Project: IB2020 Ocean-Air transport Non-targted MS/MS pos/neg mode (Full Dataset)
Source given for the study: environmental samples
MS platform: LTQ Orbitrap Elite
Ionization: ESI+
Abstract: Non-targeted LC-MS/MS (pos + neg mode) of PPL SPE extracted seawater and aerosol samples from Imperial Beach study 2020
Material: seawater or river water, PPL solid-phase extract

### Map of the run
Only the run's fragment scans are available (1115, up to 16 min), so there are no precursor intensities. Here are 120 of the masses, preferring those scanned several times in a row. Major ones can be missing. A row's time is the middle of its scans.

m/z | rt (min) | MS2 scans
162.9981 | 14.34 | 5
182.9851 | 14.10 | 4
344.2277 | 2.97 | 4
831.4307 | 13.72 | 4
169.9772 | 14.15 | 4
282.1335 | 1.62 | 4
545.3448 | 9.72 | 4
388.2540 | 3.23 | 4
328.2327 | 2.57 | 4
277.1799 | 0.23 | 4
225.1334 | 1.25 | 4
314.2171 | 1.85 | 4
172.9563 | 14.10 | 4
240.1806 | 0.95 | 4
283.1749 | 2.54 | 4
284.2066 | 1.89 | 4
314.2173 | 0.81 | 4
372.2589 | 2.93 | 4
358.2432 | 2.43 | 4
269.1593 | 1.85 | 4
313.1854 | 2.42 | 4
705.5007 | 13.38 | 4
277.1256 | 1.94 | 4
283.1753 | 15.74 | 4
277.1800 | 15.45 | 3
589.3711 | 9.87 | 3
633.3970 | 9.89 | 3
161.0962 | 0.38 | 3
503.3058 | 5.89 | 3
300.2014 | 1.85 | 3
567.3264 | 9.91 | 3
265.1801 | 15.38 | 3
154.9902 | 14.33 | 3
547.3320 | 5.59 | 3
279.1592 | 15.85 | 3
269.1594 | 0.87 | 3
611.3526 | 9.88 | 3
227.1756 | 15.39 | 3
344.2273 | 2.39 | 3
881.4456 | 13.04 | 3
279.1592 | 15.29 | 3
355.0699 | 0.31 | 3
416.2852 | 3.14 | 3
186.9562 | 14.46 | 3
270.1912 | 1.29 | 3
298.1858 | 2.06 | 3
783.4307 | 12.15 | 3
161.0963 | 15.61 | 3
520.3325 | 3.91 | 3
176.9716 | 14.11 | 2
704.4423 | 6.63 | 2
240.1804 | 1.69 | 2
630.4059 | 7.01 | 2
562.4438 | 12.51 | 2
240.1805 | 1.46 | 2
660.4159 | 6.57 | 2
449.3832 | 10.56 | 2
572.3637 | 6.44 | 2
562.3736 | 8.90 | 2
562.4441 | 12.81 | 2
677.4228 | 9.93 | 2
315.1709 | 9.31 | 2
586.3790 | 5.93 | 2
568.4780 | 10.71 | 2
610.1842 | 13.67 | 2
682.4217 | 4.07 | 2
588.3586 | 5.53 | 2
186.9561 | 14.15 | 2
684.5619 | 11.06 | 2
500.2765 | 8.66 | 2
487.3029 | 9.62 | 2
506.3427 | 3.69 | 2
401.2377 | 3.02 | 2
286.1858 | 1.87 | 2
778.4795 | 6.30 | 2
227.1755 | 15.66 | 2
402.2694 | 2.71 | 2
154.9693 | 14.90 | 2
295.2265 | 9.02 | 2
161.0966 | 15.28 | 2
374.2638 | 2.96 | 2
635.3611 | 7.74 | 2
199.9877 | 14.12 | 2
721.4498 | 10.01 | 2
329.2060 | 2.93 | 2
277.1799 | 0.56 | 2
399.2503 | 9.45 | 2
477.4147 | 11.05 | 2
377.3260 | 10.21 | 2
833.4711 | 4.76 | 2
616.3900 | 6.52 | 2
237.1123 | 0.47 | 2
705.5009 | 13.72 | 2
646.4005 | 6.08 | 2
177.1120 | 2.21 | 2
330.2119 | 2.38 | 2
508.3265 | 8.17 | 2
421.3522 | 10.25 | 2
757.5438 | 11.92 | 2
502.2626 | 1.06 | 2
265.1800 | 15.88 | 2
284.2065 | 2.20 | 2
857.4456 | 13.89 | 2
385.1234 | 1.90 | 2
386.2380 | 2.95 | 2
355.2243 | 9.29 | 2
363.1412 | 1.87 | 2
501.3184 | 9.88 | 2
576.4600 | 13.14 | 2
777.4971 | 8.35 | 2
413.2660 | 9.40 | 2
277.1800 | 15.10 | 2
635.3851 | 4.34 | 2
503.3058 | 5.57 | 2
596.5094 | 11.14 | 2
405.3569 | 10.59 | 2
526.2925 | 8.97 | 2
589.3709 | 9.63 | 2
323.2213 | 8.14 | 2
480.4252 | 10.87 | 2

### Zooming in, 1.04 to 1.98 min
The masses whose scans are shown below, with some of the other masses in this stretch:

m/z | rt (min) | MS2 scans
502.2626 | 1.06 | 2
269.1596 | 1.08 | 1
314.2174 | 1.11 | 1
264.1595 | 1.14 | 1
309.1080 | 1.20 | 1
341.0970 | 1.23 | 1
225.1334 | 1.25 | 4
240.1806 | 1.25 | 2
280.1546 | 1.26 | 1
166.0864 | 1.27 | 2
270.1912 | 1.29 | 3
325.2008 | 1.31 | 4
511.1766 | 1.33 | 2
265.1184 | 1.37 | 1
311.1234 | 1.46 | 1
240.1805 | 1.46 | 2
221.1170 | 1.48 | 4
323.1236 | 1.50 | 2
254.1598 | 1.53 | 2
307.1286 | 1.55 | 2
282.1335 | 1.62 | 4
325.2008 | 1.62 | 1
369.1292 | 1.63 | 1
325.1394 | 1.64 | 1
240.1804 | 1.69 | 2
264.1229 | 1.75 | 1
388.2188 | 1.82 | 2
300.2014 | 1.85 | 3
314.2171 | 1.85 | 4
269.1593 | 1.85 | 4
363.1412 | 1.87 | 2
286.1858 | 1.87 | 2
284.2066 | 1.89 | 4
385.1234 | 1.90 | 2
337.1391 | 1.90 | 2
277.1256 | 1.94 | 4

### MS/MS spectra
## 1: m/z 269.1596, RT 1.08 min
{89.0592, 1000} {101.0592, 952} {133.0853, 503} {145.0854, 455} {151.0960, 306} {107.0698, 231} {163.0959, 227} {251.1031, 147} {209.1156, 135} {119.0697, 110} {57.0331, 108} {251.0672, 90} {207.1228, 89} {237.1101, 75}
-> Tentative formulas, best first: C11H25O7+ 0.37. Fragments with one fitting formula: 163.0959 C7H15O4+, 151.0960 C6H15O4+, 119.0697 C5H11O3+, 107.0698 C4H11O3+, 89.0592 C4H9O2+, 57.0331 C3H5O+. Possible markers: 89.0592 (polyethylene glycol unit).

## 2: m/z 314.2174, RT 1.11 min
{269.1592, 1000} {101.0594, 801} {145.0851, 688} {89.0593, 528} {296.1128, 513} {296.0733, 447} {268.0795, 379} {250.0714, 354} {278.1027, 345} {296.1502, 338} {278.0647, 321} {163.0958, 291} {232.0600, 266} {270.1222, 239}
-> Ion C13H32NO7+, likely [M+NH4]+ of C13H28O7; structure open.

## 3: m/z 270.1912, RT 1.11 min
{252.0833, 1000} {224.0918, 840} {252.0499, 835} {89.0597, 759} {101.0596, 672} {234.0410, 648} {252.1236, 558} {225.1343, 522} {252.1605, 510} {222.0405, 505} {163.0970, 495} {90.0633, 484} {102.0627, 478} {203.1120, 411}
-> No annotation.

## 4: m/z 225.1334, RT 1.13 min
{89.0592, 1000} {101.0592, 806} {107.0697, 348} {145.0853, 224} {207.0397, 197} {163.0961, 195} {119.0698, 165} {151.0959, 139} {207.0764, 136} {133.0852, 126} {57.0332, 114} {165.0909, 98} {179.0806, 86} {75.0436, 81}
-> Tentative formulas, best first: C9H21O6+ 0.81. Top candidate: [M+H]+ of C9H20O6. Under C9H21O6+: assigned ions: 163.0961 C7H15O4+, 151.0959 C6H15O4+, 145.0853 C7H13O3+, 119.0698 C5H11O3+, 107.0697 C4H11O3+, 101.0592 C5H9O2+, 89.0592 C4H9O2+, 75.0436 C3H7O2+, 57.0332 C3H5O+.

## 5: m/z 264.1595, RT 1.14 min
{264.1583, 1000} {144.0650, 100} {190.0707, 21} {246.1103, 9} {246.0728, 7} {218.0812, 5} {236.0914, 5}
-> Composition C15H22NO3+; not identified further. This scan alone may not settle the call.
Assigned peaks:
  m/z 144.0650 C6H10NO3+
  m/z 264.1583 precursor

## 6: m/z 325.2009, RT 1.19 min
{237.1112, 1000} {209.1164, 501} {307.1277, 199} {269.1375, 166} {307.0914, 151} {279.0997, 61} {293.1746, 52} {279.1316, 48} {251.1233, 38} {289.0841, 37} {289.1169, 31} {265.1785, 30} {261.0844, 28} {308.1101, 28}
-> Tentative formulas, best first: C18H29O5+ 0.56. Top candidate: [M+H]+ of C18H28O5. Under C18H29O5+: assigned ions: 269.1375 C14H21O5+, 237.1112 C13H17O4+, 209.1164 C12H17O3+. Precursor loses C4H8 to 269.1375.

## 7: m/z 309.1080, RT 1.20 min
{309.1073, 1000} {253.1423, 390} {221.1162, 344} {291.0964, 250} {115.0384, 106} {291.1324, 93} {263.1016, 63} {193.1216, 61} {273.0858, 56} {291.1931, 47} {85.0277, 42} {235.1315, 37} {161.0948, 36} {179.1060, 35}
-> Ion C14H17N2O6+, likely [M+H]+ of C14H16N2O6; structure open. This scan alone may not settle the call.
Assigned peaks:
  m/z 85.0277 C4H5O2+
  m/z 115.0384 C5H7O3+
  m/z 161.0948 C11H13O+
  m/z 179.1060 C11H15O2+
  m/z 193.1216 C12H17O2+
  m/z 221.1162 C13H17O3+
  m/z 263.1016 C13H15N2O4+
  m/z 273.0858 C14H13N2O4+
  m/z 291.0964 C14H15N2O5+
  m/z 309.1073 precursor

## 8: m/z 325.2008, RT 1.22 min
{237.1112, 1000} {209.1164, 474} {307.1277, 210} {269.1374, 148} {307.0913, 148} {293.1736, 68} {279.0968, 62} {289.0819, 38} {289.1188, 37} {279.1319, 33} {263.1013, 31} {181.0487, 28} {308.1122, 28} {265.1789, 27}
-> Tentative formulas, best first: C18H29O5+ 0.69. Top candidate: [M+H]+ of C18H28O5. Under C18H29O5+: peaks explained: 293.1736 C17H25O4+, 269.1374 C14H21O5+, 237.1112 C13H17O4+, 209.1164 C12H17O3+. Precursor loses C4H8 to 269.1374.

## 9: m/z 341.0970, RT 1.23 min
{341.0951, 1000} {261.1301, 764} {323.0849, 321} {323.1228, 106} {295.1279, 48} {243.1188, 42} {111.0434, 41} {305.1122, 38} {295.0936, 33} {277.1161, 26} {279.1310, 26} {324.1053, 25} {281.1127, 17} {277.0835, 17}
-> Tentative composition C10H23NaO9P+.
Possible structures for C10H23O9P [M+Na]+ (probability):
  O=P(O)(O)OCCOCCOCCOCCOCCO (in silico): 0.10
  something else: 0.90
Assigned peaks:
  m/z 111.0434 C6H7O2+
  m/z 243.1188 C10H20NaO5+
  m/z 261.1301 C10H22NaO6+
  m/z 323.0849 C10H21NaO8P+
  m/z 341.0951 precursor

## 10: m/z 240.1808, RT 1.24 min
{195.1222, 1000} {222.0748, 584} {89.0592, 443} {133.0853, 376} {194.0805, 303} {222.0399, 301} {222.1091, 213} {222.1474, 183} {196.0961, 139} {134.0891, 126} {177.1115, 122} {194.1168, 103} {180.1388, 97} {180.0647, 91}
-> [M+NH4]+ of C10H22O5; best candidate, uncertain: 3,6,9,12-Tetraoxatetradecan-1-ol, CCOCCOCCOCCOCCO.

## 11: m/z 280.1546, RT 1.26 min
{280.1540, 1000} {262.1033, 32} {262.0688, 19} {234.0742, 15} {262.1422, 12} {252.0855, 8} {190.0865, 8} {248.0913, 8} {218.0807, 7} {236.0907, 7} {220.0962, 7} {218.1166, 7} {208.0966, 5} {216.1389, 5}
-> Tentative composition C15H22NO4+. This ion alone may not settle the call.

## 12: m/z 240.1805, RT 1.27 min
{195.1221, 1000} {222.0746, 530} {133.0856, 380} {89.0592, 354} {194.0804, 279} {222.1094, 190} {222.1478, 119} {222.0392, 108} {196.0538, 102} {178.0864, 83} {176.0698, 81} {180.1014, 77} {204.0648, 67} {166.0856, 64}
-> [M+NH4]+ of C10H22O5; best candidate, uncertain: 3,6,9,12-Tetraoxatetradecan-1-ol, CCOCCOCCOCCOCCO.

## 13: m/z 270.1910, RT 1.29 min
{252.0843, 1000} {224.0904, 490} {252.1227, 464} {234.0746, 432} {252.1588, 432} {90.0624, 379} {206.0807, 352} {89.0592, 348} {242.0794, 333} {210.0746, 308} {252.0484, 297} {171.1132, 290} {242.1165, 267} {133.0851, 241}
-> Not annotated.

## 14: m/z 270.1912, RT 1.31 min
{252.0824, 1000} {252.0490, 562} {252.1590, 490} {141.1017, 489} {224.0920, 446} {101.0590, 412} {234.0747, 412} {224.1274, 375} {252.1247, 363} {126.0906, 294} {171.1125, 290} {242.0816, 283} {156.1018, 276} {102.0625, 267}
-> Fragments with one fitting formula: 141.1017 C7H13N2O+.

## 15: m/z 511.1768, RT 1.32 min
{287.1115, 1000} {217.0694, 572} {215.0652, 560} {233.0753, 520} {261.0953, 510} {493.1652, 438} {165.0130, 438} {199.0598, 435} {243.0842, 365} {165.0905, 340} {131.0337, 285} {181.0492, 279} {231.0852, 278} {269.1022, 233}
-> Precursor loses H2O to 493.1652. Fragments with one fitting formula: 165.0905 C10H13O2+.

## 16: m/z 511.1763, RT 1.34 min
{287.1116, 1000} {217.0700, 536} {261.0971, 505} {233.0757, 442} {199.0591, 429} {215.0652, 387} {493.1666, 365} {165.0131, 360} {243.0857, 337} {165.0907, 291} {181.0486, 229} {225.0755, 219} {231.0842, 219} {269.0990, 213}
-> Not annotated.

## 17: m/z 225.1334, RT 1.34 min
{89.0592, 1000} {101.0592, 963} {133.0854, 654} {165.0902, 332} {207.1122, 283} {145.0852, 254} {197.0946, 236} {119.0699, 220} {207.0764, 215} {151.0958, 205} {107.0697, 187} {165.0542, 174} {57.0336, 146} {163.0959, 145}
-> Tentative formulas, best first: C9H21O6+ 0.47. Fragments with one fitting formula: 165.0902 C10H13O2+, 163.0959 C7H15O4+, 151.0958 C6H15O4+, 119.0699 C5H11O3+, 107.0697 C4H11O3+, 89.0592 C4H9O2+. Possible markers: 89.0592 (polyethylene glycol unit).

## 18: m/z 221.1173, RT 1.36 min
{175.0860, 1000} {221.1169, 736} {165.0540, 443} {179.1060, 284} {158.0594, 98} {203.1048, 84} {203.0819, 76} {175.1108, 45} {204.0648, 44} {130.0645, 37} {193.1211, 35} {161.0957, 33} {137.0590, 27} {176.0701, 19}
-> Tentative composition C13H17O3+.

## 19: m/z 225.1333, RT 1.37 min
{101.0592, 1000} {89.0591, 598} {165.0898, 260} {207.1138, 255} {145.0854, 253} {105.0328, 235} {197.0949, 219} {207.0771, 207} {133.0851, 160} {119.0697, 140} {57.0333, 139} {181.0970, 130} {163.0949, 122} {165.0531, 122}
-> Tentative formulas, best first: C9H21O6+ 0.34. Fragments with one fitting formula: 119.0697 C5H11O3+, 89.0591 C4H9O2+. Possible markers: 89.0591 (polyethylene glycol unit).

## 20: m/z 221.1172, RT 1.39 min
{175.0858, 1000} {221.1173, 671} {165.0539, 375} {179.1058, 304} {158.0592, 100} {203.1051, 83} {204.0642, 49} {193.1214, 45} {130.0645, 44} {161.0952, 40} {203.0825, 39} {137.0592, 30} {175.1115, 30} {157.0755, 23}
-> Tentative composition C13H17O3+.

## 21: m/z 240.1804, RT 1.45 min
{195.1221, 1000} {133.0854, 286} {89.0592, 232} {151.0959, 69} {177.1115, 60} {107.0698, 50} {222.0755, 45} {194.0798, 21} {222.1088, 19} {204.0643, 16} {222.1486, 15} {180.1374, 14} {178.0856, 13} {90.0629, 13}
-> Likely 3,6,9,12-Tetraoxatetradecan-1-ol, CCOCCOCCOCCOCCO (C10H22O5, [M+NH4]+). Likely class: Organooxygen compounds.
Possible structures for C10H22O5 [M+NH4]+ (probability):
  3,6,9,12-Tetraoxatetradecan-1-ol, CCOCCOCCOCCOCCO: 0.72
  something else: 0.28
Assigned peaks:
  m/z 89.0592 C4H9O2+
  m/z 107.0698 C4H11O3+ from *OCCOCCO
  m/z 151.0959 C6H15O4+ from *OCCOCCOCCO
  m/z 177.1115 C8H17O4+
  m/z 195.1221 C8H19O5+

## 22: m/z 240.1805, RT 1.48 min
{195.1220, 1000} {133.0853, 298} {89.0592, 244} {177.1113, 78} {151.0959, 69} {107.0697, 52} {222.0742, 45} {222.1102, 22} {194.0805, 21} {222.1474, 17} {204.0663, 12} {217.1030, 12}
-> Likely 3,6,9,12-Tetraoxatetradecan-1-ol, CCOCCOCCOCCOCCO (C10H22O5, [M+NH4]+). Likely class: Organooxygen compounds.
Possible structures for C10H22O5 [M+NH4]+ (probability):
  3,6,9,12-Tetraoxatetradecan-1-ol, CCOCCOCCOCCOCCO: 0.72
  something else: 0.28
Assigned peaks:
  m/z 89.0592 C4H9O2+
  m/z 107.0697 C4H11O3+ from *OCCOCCO
  m/z 151.0959 C6H15O4+ from *OCCOCCOCCO
  m/z 177.1113 C8H17O4+
  m/z 195.1220 C8H19O5+

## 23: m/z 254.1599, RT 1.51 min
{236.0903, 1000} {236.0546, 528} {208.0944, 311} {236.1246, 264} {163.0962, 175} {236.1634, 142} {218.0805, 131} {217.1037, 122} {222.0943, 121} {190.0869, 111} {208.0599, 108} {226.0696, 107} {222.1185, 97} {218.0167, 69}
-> Composition C10H24NO6+; not identified further. This scan alone may not settle the call.

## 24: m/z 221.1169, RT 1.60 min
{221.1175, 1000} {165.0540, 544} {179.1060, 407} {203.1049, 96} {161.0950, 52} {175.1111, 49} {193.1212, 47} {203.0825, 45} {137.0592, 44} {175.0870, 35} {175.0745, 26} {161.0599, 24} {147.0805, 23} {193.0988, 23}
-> Ion C13H17O3+, likely [M+H]+ of C13H16O3; structure open.
Assigned peaks:
  m/z 137.0592 C8H9O2+
  m/z 147.0805 C10H11O+
  m/z 161.0950 C11H13O+
  m/z 165.0540 C9H9O3+
  m/z 175.0745 C11H11O2+
  m/z 175.1111 C12H15O+
  m/z 179.1060 C11H15O2+
  m/z 193.1212 C12H17O2+
  m/z 203.1049 C13H15O2+
  m/z 221.1175 precursor

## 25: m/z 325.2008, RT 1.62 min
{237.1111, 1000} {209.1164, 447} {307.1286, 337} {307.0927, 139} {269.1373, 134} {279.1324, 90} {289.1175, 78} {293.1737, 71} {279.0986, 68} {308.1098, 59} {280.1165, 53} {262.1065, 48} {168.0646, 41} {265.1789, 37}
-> Ion C18H29O5+, likely [M+H]+ of C18H28O5; structure open. This scan alone may not settle the call.
Assigned peaks:
  m/z 209.1164 C12H17O3+
  m/z 237.1111 C13H17O4+
  m/z 269.1373 C14H21O5+
  m/z 293.1737 C17H25O4+

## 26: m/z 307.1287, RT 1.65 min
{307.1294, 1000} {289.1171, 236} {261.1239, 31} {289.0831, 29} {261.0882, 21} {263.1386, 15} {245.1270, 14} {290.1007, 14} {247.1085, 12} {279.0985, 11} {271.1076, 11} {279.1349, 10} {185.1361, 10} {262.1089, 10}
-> Tentative formulas, best first: C15H19N2O5+ 0.94. Top candidate: [M+H]+ of C15H18N2O5. Under C15H19N2O5+: fragments: 290.1007 C15H16NO5+, 289.1171 C15H17N2O4+, 263.1386 C14H19N2O3+, 245.1270 C14H17N2O2+. Precursor loses H2O to 289.1171.

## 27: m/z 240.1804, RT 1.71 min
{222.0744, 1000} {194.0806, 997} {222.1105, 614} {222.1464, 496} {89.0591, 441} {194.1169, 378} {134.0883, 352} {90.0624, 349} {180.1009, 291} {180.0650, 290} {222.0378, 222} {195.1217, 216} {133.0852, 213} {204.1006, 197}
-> Composition C10H26NO5+; not identified further. This scan alone may not settle the call.

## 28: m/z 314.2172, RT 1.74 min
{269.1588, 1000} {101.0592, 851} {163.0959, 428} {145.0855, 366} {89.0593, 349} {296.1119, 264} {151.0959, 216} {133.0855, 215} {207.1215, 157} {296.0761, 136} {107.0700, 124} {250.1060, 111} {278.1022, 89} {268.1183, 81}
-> Ion C13H32NO7+, likely [M+NH4]+ of C13H28O7; structure open.
Assigned peaks:
  m/z 89.0593 C4H9O2+
  m/z 101.0592 C5H9O2+
  m/z 107.0700 C4H11O3+
  m/z 145.0855 C7H13O3+
  m/z 151.0959 C6H15O4+
  m/z 163.0959 C7H15O4+
  m/z 269.1588 C11H25O7+

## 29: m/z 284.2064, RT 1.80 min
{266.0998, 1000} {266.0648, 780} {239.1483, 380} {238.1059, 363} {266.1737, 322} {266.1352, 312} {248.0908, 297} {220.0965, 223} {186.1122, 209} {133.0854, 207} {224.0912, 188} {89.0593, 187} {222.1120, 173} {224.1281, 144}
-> Tentative composition C12H30NO6+.

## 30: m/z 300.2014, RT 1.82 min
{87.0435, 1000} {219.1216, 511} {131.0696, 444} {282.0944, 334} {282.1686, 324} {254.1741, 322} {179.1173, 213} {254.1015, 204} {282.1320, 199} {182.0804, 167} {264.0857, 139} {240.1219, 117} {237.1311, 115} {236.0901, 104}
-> Tentative composition C12H30NO7+. This scan alone may not settle the call.

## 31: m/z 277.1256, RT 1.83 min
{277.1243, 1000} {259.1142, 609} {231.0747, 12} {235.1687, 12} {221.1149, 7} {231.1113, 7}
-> Ion C10H22NaO7+, likely [M+Na]+ of C10H22O7; structure open. This scan alone may not settle the call.
Assigned peaks:
  m/z 259.1142 C10H20NaO6+
  m/z 277.1243 precursor

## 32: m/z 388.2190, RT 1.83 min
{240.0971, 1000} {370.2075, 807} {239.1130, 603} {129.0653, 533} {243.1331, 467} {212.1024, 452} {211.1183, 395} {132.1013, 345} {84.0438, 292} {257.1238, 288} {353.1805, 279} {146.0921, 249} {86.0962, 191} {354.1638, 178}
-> Ion C16H30N5O6+, likely [M+H]+ of C16H29N5O6; structure open.
Possible structures for C16H29N5O6 [M+H]+ (probability):
  Gln-Gln-Leu, CC(C)CC(NC(=O)C(CCC(N)=O)NC(=O)C(N)CCC(N)=O)C(=O)O: 0.28
  Gln-Gln-Ile, CCC(C)C(NC(=O)C(CCC(N)=O)NC(=O)C(N)CCC(N)=O)C(=O)O: 0.15
  something else: 0.57
Assigned peaks:
  m/z 84.0438 C4H6NO+
  m/z 86.0962 C5H12N+
  m/z 129.0653 C5H9N2O2+
  m/z 132.1013 C6H14NO2+
  m/z 146.0921 C5H12N3O2+
  m/z 211.1183 C9H15N4O2+
  m/z 212.1024 C9H14N3O3+
  m/z 239.1130 C10H15N4O3+
  m/z 240.0971 C10H14N3O4+
  m/z 243.1331 C11H19N2O4+
  m/z 257.1238 C10H17N4O4+
  m/z 353.1805 C16H25N4O5+
  m/z 370.2075 C16H28N5O5+

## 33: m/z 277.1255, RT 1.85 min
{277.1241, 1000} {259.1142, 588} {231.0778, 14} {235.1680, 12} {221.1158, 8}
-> Tentative composition C10H22NaO7+.
Assigned peaks:
  m/z 259.1142 C10H20NaO6+
  m/z 277.1241 precursor

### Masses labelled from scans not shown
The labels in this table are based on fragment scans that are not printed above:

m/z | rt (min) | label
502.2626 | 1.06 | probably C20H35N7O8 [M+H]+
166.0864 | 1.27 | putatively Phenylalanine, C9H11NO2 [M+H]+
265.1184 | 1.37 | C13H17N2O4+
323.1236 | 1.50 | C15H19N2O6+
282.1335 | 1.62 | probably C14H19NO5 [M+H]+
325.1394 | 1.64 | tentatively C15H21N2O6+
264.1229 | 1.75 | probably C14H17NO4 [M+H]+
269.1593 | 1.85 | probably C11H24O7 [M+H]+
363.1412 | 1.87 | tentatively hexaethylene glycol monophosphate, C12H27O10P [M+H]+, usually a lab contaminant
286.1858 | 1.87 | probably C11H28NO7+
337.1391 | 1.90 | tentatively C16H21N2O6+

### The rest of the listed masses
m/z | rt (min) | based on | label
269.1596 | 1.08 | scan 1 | not assigned
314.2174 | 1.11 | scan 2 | probably C13H28O7 [M+NH4]+
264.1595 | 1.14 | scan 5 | probably C15H22NO3+
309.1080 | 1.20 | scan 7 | probably C14H16N2O6 [M+H]+
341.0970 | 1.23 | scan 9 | tentatively C10H23NaO9P+
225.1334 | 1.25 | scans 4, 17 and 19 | not assigned
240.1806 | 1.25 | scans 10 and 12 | tentatively 3,6,9,12-Tetraoxatetradecan-1-ol, C10H22O5 [M+NH4]+, usually a lab contaminant
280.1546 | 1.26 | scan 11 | tentatively C15H22NO4+
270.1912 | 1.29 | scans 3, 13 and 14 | not assigned
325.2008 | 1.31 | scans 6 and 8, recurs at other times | not assigned (perhaps background, or a peak's tail)
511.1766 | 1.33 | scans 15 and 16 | not assigned
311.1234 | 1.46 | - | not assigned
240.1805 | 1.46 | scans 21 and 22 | likely 3,6,9,12-Tetraoxatetradecan-1-ol, C10H22O5 [M+NH4]+, usually a lab contaminant
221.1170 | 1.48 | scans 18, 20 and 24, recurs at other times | probably C13H16O3 [M+H]+ (perhaps background, or a peak's tail)
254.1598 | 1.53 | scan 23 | probably C10H24NO6+
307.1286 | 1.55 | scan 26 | not assigned
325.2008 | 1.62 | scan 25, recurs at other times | probably C18H28O5 [M+H]+ (perhaps background, or a peak's tail)
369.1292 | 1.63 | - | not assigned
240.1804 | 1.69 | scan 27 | probably C10H26NO5+, in a PEG-type series, so probably a contaminant
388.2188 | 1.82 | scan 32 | probably C16H29N5O6 [M+H]+
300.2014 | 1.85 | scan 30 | tentatively C12H30NO7+, in a PEG-type series, so probably a contaminant
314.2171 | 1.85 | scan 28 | probably C13H28O7 [M+NH4]+
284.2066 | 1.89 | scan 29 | tentatively C12H30NO6+, in a PEG-type series, so probably a contaminant
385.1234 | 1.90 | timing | probably [M+Na]+ of the molecule that gives 363.1412 (tentatively hexaethylene glycol monophosphate), usually a lab contaminant
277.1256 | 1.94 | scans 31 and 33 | probably C10H22O7 [M+Na]+

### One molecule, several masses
- At 1.87 min, 2 masses probably come from one molecule, tentatively hexaethylene glycol monophosphate (C12H27O10P), usually a lab contaminant: 363.1412 [M+H]+ and 385.1234 [M+Na]+.